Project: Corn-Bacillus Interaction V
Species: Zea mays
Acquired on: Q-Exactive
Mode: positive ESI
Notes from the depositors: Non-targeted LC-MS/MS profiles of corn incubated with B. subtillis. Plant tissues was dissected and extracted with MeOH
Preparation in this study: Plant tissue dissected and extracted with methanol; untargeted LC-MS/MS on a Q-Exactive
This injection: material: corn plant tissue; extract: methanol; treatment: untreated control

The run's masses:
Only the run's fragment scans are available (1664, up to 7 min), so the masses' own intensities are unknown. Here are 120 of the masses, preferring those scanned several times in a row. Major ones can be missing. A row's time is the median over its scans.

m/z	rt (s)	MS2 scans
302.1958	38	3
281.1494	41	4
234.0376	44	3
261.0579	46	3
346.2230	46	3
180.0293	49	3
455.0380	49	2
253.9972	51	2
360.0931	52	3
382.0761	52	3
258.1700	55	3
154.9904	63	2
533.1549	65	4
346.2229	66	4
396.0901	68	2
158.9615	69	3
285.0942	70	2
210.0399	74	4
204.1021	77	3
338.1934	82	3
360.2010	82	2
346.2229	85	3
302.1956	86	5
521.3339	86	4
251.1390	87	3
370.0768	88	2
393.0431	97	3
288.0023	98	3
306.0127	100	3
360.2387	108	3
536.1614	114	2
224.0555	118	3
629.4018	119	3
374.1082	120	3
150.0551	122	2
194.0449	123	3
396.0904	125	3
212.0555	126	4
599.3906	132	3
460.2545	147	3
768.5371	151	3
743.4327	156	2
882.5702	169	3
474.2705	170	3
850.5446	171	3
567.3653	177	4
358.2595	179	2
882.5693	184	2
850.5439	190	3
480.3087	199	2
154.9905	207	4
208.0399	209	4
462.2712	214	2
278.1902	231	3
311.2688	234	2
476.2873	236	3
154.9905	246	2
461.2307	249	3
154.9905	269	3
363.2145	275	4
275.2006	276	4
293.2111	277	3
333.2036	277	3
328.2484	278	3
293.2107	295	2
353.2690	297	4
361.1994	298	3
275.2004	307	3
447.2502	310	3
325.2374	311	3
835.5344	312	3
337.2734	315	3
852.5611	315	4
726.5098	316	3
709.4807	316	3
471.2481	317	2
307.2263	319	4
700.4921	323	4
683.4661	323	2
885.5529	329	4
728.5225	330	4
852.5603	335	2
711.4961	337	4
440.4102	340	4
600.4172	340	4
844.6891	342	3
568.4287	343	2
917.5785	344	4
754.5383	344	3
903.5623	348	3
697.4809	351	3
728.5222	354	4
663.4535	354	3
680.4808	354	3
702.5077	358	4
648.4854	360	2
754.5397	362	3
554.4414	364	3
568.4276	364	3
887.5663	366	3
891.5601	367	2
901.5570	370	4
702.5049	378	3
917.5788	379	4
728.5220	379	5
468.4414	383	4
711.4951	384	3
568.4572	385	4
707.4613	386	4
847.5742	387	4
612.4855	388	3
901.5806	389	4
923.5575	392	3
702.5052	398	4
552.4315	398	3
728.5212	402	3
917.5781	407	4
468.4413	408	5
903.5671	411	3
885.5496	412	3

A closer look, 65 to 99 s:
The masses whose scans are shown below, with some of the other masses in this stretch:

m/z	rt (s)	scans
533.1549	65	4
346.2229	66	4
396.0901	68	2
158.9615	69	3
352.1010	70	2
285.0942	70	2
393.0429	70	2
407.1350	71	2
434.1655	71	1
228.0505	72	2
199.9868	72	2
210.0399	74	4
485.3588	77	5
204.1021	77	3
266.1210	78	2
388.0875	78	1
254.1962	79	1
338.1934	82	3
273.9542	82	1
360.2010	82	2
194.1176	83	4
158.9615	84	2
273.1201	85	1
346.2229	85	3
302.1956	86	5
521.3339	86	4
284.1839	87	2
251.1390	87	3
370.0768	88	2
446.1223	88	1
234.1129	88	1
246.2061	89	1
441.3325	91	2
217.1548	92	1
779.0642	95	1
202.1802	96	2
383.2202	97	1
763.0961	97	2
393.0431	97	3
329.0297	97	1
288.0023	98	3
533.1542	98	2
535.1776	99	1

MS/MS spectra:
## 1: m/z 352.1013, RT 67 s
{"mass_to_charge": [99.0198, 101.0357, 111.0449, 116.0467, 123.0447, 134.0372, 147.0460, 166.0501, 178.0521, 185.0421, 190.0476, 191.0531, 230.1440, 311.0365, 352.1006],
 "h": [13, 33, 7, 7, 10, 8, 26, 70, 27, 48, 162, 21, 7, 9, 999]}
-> C14H19NNaO8+; most likely C14H19NO8 as [M+Na]+. No structure assigned. Estimated probability 0.97.
Fragment ions:
111.0449 = C6H7O2+
116.0467 = C6H7NNa+
123.0447 = C7H7O2+
166.0501 = C8H8NO3+
185.0421 = C6H10NaO5+
190.0476 = C8H9NNaO3+
352.1006 = C14H19NNaO8+ precursor

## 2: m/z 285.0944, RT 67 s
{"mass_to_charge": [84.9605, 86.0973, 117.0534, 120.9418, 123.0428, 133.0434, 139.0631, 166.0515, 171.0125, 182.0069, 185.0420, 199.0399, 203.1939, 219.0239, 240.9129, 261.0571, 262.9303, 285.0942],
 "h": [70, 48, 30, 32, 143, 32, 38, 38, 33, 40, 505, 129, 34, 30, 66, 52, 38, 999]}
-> Ion formula probably C11H18NaO7+. A better scan would help confirm this. Estimated probability 0.88.
Fragment ions:
185.0420 = C6H10NaO5+
285.0942 = C11H18NaO7+ precursor

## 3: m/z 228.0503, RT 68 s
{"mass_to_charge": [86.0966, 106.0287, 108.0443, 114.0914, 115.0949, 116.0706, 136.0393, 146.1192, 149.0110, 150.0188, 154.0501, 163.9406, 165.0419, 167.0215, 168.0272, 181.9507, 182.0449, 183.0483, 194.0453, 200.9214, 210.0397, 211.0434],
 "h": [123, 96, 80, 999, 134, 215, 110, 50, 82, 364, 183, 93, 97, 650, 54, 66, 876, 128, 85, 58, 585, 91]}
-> C9H10NO6+; most likely C9H9NO6 as [M+H]+. No structure assigned. Estimated probability 0.97.
Fragment ions:
106.0287 = C6H4NO+
108.0443 = C6H6NO+
136.0393 = C7H6NO2+ (C2H4O4 lost)
150.0188 = C7H4NO3+ (C2H6O3 lost)
154.0501 = C7H8NO3+ (C2H2O3 lost)
167.0215 = C7H5NO4+•
182.0449 = C8H8NO4+ (CH2O2 lost)
210.0397 = C9H8NO5+ (H2O lost)

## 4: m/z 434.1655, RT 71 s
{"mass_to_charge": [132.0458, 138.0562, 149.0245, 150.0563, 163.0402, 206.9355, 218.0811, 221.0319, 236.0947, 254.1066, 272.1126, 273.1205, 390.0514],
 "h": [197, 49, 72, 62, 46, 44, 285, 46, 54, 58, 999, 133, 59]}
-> C18H28NO11+; most likely C18H27NO11 as [M+H]+. No structure assigned. Estimated probability 0.96.
Fragment ions:
218.0811 = C12H12NO3+
272.1126 = C12H18NO6+
273.1205 = C12H19NO6+•
Structure candidates for C18H27NO11 [M+H]+, most likely first:
O=C(O)c1ccccc1NCC(O)C(OC1OC(CO)C(O)C(O)C1O)C(O)CO (in silico) (0.11)
O=C(O)c1ccccc1NCC(O)C(O)C(O)COC1OC(CO)C(O)C(O)C1O (in silico) (0.06)
O=C(O)c1ccccc1NCC(O)C(O)C(CO)OC1OC(CO)C(O)C(O)C1O (in silico) (0.03)
something else (0.80)

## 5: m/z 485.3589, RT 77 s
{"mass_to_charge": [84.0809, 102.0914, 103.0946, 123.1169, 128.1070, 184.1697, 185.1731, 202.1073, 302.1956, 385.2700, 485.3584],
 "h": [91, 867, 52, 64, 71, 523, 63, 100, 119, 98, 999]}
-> C26H49N2O6+; most likely C26H48N2O6 as [M+H]+. No structure assigned. Estimated probability 0.97. Class: Piperidines.
Fragment ions:
84.0809 = C5H10N+
102.0914 = C5H12NO+
128.1070 = C7H14NO+
184.1697 = C11H22NO+
202.1073 = C9H16NO4+
302.1956 = C15H28NO5+
385.2700 = C20H37N2O5+
485.3584 = C26H49N2O6+ precursor
Structure candidates for C26H48N2O6 [M+H]+, most likely first:
CC1(C)CC(OC(=O)CCC(=O)OC2CC(C)(C)N(CCO)C(C)(C)C2)CC(C)(C)N1CCO (0.49)
CCON1C(C)(C)CC(OC(=O)CCC(=O)OC2CC(C)(C)N(OCC)C(C)(C)C2)CC1(C)C (0.05)
something else (0.46)

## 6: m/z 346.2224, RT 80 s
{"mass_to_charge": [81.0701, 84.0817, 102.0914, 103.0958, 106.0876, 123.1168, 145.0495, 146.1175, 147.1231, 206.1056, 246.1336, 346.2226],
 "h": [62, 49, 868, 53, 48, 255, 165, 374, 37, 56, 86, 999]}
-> C17H32NO6+; most likely C17H31NO6 as [M+H]+. No structure assigned. Estimated probability 0.95.
Fragment ions:
81.0701 = C6H9+
84.0817 = C5H10N+
102.0914 = C5H12NO+
145.0495 = C6H9O4+
146.1175 = C7H16NO2+
246.1336 = C11H20NO5+
346.2226 = C17H32NO6+ precursor
Structure candidates for C17H31NO6 [M+H]+, most likely first:
CC1(C)CC(O)CC(C)(C)N1CCOCCOC(=O)CCC(=O)O (in silico) (0.15)
something else (0.85)

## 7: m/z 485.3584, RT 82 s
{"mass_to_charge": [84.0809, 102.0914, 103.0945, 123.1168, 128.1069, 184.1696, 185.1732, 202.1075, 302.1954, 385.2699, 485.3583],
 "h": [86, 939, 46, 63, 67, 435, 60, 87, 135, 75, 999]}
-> C26H49N2O6+; most likely C26H48N2O6 as [M+H]+. No structure assigned. Estimated probability 0.97. Class: Piperidines.
Fragment ions:
84.0809 = C5H10N+
102.0914 = C5H12NO+
128.1069 = C7H14NO+
184.1696 = C11H22NO+
202.1075 = C9H16NO4+
302.1954 = C15H28NO5+
385.2699 = C20H37N2O5+
485.3583 = C26H49N2O6+ precursor
Structure candidates for C26H48N2O6 [M+H]+, most likely first:
CC1(C)CC(OC(=O)CCC(=O)OC2CC(C)(C)N(CCO)C(C)(C)C2)CC(C)(C)N1CCO (0.49)
CCON1C(C)(C)CC(OC(=O)CCC(=O)OC2CC(C)(C)N(OCC)C(C)(C)C2)CC1(C)C (0.05)
something else (0.46)

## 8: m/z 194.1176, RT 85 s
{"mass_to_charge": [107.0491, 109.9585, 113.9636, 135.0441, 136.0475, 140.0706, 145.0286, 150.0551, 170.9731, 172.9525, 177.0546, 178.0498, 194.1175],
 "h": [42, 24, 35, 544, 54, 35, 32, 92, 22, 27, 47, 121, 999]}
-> Ion formula C11H16NO2+; adduct and structure open. Estimated probability 0.98.
Fragment ions:
107.0491 = C7H7O+ (C4H9NO lost)
135.0441 = C8H7O2+ (C3H9N lost)
140.0706 = C7H10NO2+ (C4H6 lost)
150.0551 = C8H8NO2+ (C3H8 lost)
194.1175 = C11H16NO2+ precursor

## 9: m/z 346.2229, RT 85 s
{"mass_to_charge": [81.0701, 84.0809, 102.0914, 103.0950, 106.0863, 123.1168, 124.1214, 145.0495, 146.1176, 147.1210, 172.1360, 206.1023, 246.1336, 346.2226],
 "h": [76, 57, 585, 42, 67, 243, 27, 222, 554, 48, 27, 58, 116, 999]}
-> C17H32NO6+; most likely C17H31NO6 as [M+H]+. No structure assigned. Estimated probability 0.95.
Fragment ions:
81.0701 = C6H9+
84.0809 = C5H10N+
102.0914 = C5H12NO+
106.0863 = C4H12NO2+
145.0495 = C6H9O4+
146.1176 = C7H16NO2+
206.1023 = C8H16NO5+
246.1336 = C11H20NO5+
346.2226 = C17H32NO6+ precursor
Structure candidates for C17H31NO6 [M+H]+, most likely first:
CC1(C)CC(O)CC(C)(C)N1CCOCCOC(=O)CCC(=O)O (in silico) (0.15)
something else (0.85)

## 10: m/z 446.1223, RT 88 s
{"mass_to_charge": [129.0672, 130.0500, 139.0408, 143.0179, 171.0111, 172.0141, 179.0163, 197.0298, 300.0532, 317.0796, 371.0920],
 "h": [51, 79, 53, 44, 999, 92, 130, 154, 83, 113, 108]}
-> C17H24N3O9S+; most likely C17H23N3O9S as [M+H]+. No structure assigned. Estimated probability 1.00.
Fragment ions:
130.0500 = C5H8NO3+
171.0111 = C7H7O3S+
179.0163 = C9H7O2S+
197.0298 = C5H9O8+
300.0532 = C12H14NO6S+
317.0796 = C12H17N2O6S+
371.0920 = C15H19N2O7S+ (C2H5NO2 lost)
Structure candidates for C17H23N3O9S [M+H]+, most likely first:
COc1cc(O)cc(SCC(NC(=O)CCC(N)C(=O)O)C(=O)NCC(=O)O)c1O (0.07)
Cc1c(O)cc(O)c(O)c1SCC(NC(=O)CCC(N)C(=O)O)C(=O)NCC(=O)O (in silico) (0.04)
Cc1cc(O)c(O)c(O)c1SCC(NC(=O)CCC(N)C(=O)O)C(=O)NCC(=O)O (in silico) (0.04)
Cc1c(SCC(NC(=O)CCC(N)C(=O)O)C(=O)NCC(=O)O)cc(O)c(O)c1O (in silico) (0.03)
something else (0.82)

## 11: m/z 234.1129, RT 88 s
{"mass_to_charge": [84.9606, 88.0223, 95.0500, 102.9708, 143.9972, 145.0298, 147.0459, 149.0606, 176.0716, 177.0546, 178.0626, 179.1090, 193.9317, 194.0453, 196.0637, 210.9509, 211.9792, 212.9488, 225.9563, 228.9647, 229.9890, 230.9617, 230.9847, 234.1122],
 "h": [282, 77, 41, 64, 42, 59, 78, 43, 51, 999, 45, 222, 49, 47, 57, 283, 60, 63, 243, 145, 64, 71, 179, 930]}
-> Ion formula probably C13H16NO3+.

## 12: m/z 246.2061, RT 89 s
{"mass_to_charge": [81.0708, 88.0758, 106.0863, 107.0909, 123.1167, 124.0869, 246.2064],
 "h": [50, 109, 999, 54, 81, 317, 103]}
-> Fragments with one fitting formula: 106.0863 C4H12NO2+, 88.0758 C4H10NO+. No formula scored well. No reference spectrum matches.

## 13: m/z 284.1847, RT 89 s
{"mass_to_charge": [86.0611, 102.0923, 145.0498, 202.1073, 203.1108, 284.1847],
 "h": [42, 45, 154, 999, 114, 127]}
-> Ion formula probably C15H26NO4+. Estimated probability 0.68.
Fragment ions:
102.0923 = C5H12NO+
145.0498 = C6H9O4+
202.1073 = C9H16NO4+ (C6H10 lost)
284.1847 = C15H26NO4+ precursor

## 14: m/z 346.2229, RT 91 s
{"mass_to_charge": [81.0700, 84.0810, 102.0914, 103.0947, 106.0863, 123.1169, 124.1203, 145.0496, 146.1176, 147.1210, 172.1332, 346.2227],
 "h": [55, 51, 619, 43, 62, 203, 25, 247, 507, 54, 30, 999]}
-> C17H32NO6+; most likely C17H31NO6 as [M+H]+. No structure assigned. Estimated probability 0.95.
Fragment ions:
81.0700 = C6H9+
84.0810 = C5H10N+
102.0914 = C5H12NO+
106.0863 = C4H12NO2+
145.0496 = C6H9O4+
146.1176 = C7H16NO2+
172.1332 = C9H18NO2+
346.2227 = C17H32NO6+ precursor
Structure candidates for C17H31NO6 [M+H]+, most likely first:
CC1(C)CC(O)CC(C)(C)N1CCOCCOC(=O)CCC(=O)O (in silico) (0.15)
something else (0.85)

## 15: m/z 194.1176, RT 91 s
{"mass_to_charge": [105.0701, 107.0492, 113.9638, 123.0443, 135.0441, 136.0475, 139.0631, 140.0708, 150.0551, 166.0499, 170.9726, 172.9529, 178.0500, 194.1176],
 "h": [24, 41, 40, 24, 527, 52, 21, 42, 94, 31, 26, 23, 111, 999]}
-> C11H16NO2+; most likely C11H15NO2 as [M+H]+. No structure assigned. Estimated probability 0.72.
Fragment ions:
105.0701 = C8H9+ (C3H7NO2 lost)
107.0492 = C7H7O+ (C4H9NO lost)
123.0443 = C7H7O2+ (C4H9N lost)
135.0441 = C8H7O2+ (C3H9N lost)
140.0708 = C7H10NO2+ (C4H6 lost)
150.0551 = C8H8NO2+ (C3H8 lost)
194.1176 = C11H16NO2+ precursor

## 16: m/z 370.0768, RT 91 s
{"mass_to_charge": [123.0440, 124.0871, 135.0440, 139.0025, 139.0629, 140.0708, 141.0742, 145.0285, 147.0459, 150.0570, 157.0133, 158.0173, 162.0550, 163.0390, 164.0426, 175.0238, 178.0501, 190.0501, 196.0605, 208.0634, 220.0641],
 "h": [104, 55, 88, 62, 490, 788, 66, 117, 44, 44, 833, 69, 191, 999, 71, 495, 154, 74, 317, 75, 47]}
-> C15H16NO10+; most likely C15H15NO10 as [M+H]+. No structure assigned. Estimated probability 0.76.
Fragment ions:
123.0440 = C7H7O2+
135.0440 = C8H7O2+
139.0629 = C7H9NO2+•
140.0708 = C7H10NO2+
145.0285 = C9H5O2+
157.0133 = C6H5O5+
162.0550 = C9H8NO2+
163.0390 = C9H7O3+
175.0238 = C6H7O6+
178.0501 = C9H8NO3+
190.0501 = C10H8NO3+
196.0605 = C9H10NO4+

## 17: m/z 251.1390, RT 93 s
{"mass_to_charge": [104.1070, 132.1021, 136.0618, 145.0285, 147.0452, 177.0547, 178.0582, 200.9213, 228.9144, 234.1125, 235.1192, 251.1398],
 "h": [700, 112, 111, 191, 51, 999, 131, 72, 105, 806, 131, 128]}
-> [M+H]+ of C13H18N2O3; best candidate, uncertain: COc1cc(C=CC(=O)NCCCN)ccc1O. Estimated probability 0.52. Class: Cinnamic acids and derivatives.
Fragment ions:
104.1070 = C5H14NO+
132.1021 = C6H14NO2+
177.0547 = C10H9O3+ (C3H10N2 lost)
234.1125 = C13H16NO3+ (NH3 lost)
235.1192 = C13H17NO3+•
251.1398 = C13H19N2O3+ precursor
Structure candidates for C13H18N2O3 [M+H]+, most likely first:
COc1cc(C=CC(=O)NCCCN)ccc1O (0.52)
COc1ccc(C=CC(=O)NCCCN)cc1O (in silico) (0.05)
something else (0.43)

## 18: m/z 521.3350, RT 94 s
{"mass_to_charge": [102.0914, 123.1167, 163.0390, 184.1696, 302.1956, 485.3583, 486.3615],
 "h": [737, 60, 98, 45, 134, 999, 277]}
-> Mass differences fit HCl to 485.3583. No formula scored well. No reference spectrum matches.

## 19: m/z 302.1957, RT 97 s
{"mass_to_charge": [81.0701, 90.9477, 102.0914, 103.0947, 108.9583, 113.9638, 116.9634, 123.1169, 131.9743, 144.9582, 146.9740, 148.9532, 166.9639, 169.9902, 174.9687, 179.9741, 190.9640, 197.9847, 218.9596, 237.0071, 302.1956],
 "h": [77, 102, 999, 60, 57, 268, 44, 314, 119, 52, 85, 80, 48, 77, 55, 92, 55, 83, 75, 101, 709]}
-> Ion formula probably C15H28NO5+. Estimated probability 0.86.
Fragment ions:
81.0701 = C6H9+
102.0914 = C5H12NO+
302.1956 = C15H28NO5+ precursor

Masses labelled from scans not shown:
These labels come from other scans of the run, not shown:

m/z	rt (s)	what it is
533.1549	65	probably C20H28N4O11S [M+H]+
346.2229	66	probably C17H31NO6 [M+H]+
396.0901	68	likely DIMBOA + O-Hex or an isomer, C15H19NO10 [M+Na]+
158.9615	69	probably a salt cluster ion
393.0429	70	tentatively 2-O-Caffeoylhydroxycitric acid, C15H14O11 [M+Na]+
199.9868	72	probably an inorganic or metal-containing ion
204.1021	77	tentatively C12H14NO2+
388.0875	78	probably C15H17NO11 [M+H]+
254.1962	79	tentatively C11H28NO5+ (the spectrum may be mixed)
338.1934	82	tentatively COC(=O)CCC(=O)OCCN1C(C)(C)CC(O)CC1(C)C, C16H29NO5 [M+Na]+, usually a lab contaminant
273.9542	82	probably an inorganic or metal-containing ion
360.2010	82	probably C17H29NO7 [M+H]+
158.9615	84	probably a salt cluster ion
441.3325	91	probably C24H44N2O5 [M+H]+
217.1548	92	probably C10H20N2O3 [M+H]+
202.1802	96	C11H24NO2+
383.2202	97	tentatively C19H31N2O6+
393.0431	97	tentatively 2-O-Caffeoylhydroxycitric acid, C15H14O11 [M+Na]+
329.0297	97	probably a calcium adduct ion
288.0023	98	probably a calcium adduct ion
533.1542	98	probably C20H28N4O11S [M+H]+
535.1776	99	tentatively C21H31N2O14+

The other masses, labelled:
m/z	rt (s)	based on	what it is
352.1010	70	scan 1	probably C14H19NO8 [M+Na]+
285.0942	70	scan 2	tentatively C11H18NaO7+
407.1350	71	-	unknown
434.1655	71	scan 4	probably C18H27NO11 [M+H]+
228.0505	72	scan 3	probably C9H9NO6 [M+H]+
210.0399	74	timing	probably [M+H-H2O]+ of the molecule that gives 228.0505 (C9H9NO6)
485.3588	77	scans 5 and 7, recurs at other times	probably C26H48N2O6 [M+H]+ (perhaps background, or a peak's tail)
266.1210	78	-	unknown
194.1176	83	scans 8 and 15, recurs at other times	probably C11H15NO2 [M+H]+ (perhaps background, or a peak's tail)
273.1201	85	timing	probably [M+Na]+ of the molecule that gives 251.1390 (tentatively COc1cc(C=CC(=O)NCCCN)ccc1O)
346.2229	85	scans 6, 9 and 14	probably C17H31NO6 [M+H]+
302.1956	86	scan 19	tentatively C15H28NO5+
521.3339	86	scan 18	unknown
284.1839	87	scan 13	tentatively C15H26NO4+
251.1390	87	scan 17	tentatively COc1cc(C=CC(=O)NCCCN)ccc1O, C13H18N2O3 [M+H]+
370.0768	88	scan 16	probably C15H15NO10 [M+H]+
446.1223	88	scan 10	probably C17H23N3O9S [M+H]+
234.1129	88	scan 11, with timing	probably [M+H-NH3]+ of the molecule that gives 251.1390 (tentatively COc1cc(C=CC(=O)NCCCN)ccc1O)
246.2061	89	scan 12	unknown
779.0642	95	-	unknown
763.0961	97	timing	probably [2M+Na]+ of the molecule that gives 393.0431 (tentatively 2-O-Caffeoylhydroxycitric acid)

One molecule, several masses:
- At 72 s, 2 masses probably come from one molecule, C9H9NO6: 228.0505 [M+H]+ and 210.0399 [M+H-H2O]+.
- At 87 s, 3 masses probably come from one molecule, tentatively COc1cc(C=CC(=O)NCCCN)ccc1O (C13H18N2O3): 251.1390 [M+H]+, 273.1201 [M+Na]+ and 234.1129 [M+H-NH3]+.
- At 97 s, 2 masses probably come from one molecule, tentatively 2-O-Caffeoylhydroxycitric acid (C15H14O11): 393.0431 [M+Na]+ and 763.0961 [2M+Na]+.